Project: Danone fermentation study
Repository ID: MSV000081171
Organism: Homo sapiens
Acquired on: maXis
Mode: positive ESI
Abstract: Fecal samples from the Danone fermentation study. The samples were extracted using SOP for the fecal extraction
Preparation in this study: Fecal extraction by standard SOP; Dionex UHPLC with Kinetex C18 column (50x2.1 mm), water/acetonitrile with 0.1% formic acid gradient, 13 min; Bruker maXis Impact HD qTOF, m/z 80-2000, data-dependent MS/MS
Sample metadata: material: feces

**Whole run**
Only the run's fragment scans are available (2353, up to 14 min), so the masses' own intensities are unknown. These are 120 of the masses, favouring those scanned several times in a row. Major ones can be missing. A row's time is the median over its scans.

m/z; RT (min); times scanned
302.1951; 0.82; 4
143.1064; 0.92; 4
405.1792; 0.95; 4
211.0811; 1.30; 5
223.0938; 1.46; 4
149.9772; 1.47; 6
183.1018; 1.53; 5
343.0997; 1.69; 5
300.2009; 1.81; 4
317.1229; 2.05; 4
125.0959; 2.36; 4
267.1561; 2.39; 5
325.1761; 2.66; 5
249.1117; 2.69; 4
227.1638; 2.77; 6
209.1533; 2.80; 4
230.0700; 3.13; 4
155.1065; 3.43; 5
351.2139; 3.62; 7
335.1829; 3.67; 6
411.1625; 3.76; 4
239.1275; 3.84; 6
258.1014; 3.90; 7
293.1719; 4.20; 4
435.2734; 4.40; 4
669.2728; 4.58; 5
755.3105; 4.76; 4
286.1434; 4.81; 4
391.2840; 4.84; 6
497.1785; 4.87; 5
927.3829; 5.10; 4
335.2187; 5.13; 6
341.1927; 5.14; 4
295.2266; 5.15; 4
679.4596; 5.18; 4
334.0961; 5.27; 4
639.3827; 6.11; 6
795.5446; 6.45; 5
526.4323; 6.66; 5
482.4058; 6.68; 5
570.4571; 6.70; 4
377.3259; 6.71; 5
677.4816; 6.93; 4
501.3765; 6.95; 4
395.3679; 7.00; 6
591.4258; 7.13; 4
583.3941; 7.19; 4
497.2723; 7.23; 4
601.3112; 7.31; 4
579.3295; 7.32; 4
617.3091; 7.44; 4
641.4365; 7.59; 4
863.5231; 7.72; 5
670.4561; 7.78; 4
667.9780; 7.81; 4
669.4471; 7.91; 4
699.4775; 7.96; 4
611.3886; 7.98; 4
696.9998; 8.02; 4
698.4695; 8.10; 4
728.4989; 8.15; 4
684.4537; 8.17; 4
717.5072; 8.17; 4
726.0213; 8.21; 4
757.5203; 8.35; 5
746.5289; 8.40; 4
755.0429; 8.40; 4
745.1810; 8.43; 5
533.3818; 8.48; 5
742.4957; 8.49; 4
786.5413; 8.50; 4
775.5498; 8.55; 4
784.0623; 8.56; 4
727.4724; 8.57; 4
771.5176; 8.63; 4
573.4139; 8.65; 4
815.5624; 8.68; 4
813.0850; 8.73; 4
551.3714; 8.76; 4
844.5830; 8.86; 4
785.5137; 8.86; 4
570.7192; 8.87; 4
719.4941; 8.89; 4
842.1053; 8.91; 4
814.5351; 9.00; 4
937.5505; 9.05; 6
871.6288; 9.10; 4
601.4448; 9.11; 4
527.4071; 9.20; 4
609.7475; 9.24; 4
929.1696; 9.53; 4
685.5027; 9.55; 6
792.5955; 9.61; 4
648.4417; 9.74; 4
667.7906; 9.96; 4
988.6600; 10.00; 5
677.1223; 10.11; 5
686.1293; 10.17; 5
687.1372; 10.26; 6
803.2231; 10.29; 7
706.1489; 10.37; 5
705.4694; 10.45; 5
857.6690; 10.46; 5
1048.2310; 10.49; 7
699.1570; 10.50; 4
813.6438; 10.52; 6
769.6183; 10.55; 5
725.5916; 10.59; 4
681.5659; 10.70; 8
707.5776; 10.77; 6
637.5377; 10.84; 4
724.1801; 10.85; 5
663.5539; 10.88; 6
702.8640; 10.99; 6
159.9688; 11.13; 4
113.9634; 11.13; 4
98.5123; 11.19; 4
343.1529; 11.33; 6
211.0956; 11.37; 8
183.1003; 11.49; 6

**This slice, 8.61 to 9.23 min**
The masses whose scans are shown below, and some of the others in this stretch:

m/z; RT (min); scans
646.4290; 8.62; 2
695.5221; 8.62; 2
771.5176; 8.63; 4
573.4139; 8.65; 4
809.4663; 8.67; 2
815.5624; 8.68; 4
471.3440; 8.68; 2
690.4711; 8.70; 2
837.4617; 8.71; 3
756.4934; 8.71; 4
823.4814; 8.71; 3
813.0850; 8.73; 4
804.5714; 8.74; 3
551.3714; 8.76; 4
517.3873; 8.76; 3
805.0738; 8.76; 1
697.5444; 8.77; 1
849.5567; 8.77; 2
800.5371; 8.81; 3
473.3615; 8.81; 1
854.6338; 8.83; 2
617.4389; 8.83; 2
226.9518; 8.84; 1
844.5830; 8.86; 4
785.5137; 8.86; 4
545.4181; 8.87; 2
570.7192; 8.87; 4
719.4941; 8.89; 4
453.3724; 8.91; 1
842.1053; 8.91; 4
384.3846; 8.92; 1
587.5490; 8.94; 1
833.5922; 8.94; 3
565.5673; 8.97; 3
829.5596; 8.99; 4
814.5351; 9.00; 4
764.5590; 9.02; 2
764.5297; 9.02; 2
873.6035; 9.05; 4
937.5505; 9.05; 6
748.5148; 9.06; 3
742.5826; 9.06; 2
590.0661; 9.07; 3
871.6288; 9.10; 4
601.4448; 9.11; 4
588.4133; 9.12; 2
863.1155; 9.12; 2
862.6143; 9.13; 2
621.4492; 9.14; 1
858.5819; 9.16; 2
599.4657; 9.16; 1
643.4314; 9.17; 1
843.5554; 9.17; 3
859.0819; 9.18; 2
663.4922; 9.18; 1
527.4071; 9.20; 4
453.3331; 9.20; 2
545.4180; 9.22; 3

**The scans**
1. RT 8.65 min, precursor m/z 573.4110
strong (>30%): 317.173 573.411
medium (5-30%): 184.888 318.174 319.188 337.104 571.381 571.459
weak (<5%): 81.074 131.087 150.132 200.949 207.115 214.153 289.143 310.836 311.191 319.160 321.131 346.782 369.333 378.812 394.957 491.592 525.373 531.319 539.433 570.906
Tentative composition C35H57O6+. This scan alone may not settle the call. (p = 0.81).
Peak formulas, by exact mass:
- 317.173 C19H25O4+
- 319.188 C19H27O4+
- 573.411 C35H57O6+ precursor

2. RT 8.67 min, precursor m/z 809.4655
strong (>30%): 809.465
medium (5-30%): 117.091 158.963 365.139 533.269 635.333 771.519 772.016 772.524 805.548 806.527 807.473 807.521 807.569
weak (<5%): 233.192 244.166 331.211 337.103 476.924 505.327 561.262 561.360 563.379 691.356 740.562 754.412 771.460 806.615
Tentative composition C43H69O14+. This scan alone may not settle the call.

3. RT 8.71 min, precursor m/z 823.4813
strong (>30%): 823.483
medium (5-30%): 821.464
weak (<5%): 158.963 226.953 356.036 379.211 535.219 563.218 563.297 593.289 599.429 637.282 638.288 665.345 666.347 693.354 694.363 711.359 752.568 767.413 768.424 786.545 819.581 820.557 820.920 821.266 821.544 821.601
The ion is C42H72NaO14+. This scan alone may not settle the call.

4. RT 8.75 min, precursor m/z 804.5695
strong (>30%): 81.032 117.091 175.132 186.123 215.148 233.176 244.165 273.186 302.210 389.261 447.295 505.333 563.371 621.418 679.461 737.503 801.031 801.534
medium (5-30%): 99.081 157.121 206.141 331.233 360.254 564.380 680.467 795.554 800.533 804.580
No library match. No formula scored well. Low-mass fragments fit 117.091 C6H13O2+, 99.081 C6H11O+.

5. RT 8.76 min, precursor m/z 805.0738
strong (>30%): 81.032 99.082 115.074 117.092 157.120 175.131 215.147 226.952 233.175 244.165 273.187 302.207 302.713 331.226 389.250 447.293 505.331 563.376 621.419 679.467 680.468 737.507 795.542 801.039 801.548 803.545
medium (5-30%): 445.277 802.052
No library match. No formula scored well. Low-mass fragments fit 117.092 C6H13O2+.

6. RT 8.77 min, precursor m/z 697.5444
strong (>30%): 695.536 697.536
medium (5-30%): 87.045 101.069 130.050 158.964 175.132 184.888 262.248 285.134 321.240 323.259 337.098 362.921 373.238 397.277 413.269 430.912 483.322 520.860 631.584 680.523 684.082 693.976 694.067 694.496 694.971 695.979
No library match. No formula scored well. Low-mass fragments fit 130.050 C5H8NO3+, 87.045 C4H7O2+.

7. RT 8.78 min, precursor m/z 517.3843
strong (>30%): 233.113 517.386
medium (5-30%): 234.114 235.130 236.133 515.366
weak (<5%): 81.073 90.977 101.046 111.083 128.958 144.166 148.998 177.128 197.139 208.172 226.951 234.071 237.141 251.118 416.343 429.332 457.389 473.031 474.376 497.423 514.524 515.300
The ion is C30H54NaO5+. This scan alone may not settle the call.

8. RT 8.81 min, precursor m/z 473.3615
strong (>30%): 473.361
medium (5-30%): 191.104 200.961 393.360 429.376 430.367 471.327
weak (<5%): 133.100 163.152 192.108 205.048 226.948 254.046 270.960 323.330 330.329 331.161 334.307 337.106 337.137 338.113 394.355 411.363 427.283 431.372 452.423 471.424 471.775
Tentative composition C30H49O4+. This scan alone may not settle the call.

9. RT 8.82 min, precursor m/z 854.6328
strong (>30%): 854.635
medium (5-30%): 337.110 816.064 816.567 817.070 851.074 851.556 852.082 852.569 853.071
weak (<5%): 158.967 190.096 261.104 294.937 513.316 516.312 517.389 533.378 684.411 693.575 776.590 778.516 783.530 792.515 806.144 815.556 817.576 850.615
Tentative composition C46H89NNaO11+. Another ion of the same compound would help confirm this.

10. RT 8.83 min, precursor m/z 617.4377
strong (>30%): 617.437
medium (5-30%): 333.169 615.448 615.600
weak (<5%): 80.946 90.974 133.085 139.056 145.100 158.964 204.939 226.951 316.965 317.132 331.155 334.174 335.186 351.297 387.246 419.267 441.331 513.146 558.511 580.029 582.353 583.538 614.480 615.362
Tentative composition C35H62NaO7+. This scan alone may not settle the call.

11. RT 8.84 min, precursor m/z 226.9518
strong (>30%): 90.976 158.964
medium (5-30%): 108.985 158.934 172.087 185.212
Likely salt cluster ion. (p = 0.80)

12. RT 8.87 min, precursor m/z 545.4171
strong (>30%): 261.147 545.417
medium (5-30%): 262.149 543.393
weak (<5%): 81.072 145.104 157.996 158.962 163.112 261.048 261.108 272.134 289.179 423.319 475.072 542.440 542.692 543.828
Tentative composition C32H58NaO5+. (p = 0.73).
Peak formulas, by exact mass:
- 261.108 C13H18NaO4+
- 545.417 C32H58NaO5+ precursor

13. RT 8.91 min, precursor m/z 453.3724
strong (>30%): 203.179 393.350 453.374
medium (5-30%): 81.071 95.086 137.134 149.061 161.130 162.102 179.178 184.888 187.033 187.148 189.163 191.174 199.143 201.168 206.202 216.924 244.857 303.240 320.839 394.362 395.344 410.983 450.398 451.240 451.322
The ion is C31H49O2+.

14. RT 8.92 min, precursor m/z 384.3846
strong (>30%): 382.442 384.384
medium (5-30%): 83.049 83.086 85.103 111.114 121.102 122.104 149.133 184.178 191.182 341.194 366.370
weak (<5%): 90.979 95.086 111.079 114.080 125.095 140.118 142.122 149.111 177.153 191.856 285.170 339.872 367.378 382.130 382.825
Tentative composition C24H50NO2+.

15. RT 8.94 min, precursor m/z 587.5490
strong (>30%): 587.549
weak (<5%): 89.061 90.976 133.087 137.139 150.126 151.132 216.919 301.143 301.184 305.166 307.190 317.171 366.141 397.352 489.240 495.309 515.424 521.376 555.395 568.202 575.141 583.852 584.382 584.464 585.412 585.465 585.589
Tentative composition C36H72N2NaO2+. Another ion of the same compound would help confirm this.

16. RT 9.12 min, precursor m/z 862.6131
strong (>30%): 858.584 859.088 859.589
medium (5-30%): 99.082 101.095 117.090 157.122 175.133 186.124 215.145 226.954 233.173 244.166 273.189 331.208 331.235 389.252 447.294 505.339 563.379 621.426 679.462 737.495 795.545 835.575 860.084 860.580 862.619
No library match. No formula scored well. Low-mass fragments fit 157.122 C9H17O2+.

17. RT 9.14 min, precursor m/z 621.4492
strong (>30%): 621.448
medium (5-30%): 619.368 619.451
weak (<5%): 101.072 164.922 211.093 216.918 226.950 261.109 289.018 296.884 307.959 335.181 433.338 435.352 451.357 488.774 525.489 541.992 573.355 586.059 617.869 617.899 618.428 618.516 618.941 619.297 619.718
Tentative composition C38H62NaO5+. Another ion of the same compound would help confirm this.

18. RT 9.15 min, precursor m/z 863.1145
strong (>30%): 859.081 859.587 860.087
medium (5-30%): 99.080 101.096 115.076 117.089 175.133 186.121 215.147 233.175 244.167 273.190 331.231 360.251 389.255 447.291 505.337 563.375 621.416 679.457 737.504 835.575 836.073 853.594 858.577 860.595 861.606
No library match. No formula scored well. Low-mass fragments fit 115.076 C6H11O2+, 101.096 C6H13O+.

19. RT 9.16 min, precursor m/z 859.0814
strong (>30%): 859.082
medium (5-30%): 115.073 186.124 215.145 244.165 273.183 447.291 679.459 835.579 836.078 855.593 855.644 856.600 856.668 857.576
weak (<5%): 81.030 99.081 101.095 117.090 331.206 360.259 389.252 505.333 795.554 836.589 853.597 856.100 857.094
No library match. No formula scored well. Low-mass fragments fit 99.081 C6H11O+.

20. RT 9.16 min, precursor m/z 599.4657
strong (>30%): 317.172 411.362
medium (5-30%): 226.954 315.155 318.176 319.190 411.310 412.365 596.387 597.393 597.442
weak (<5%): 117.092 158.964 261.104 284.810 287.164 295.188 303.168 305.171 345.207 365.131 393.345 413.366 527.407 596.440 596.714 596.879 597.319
Tentative composition C38H63O5+. This scan alone may not settle the call.

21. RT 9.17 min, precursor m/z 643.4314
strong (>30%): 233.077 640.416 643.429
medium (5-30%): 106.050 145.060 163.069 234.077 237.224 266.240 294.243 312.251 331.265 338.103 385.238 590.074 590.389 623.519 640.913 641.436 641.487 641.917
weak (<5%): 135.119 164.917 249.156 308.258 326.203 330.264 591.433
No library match. No formula scored well. Low-mass fragments fit 145.060 C5H9N2O3+, 106.050 C3H8NO3+.

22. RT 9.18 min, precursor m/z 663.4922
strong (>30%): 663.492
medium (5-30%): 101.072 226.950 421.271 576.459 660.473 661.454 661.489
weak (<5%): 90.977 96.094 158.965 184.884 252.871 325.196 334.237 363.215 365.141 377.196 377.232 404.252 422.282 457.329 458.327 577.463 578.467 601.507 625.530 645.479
Tentative composition C36H68N2NaO7+. This scan alone may not settle the call.

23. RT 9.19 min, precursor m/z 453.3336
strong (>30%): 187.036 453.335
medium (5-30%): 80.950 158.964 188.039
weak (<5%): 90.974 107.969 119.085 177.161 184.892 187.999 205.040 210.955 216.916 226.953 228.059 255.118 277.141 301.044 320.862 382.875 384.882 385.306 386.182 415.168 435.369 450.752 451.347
Tentative composition C30H45O3+. This scan alone may not settle the call.

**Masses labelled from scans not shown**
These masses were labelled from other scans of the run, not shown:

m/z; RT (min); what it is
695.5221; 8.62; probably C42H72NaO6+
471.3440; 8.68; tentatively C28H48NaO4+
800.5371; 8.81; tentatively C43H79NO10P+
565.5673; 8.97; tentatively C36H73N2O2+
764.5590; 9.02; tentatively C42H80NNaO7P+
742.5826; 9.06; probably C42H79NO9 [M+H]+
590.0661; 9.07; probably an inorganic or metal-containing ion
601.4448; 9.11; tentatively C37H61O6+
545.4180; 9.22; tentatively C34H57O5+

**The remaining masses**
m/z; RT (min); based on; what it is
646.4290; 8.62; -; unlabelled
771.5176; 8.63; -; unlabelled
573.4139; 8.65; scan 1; tentatively C35H57O6+
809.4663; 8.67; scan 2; tentatively C43H69O14+
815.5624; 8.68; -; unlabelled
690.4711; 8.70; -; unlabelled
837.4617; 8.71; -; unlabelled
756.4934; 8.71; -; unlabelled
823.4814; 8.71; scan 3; probably C42H72NaO14+
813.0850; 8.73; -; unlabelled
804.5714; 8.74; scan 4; unlabelled
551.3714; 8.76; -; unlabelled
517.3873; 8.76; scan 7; probably C30H54NaO5+
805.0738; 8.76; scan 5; unlabelled
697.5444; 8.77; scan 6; unlabelled
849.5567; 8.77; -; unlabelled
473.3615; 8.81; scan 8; tentatively C30H49O4+
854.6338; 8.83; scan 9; tentatively C46H89NNaO11+
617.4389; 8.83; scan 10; tentatively C35H62NaO7+
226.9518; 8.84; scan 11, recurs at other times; probably a salt cluster ion (perhaps background, or a peak's tail)
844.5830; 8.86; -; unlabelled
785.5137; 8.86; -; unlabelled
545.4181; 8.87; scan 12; tentatively C32H58NaO5+
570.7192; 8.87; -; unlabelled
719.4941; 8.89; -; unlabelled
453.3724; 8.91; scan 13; probably C31H49O2+
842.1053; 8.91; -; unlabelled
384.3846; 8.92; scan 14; tentatively C24H50NO2+
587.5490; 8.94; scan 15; tentatively C36H72N2NaO2+
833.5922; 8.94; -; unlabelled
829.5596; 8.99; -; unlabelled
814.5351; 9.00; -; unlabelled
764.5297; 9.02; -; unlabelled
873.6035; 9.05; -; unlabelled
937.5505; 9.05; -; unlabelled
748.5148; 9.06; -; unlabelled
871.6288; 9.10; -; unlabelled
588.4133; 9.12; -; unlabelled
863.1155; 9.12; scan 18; unlabelled
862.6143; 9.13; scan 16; unlabelled
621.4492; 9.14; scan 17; tentatively C38H62NaO5+
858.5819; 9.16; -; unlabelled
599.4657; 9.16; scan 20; tentatively C38H63O5+
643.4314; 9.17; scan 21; unlabelled
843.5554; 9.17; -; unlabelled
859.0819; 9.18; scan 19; unlabelled
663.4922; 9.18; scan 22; tentatively C36H68N2NaO7+
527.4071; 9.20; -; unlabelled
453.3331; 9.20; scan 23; tentatively C30H45O3+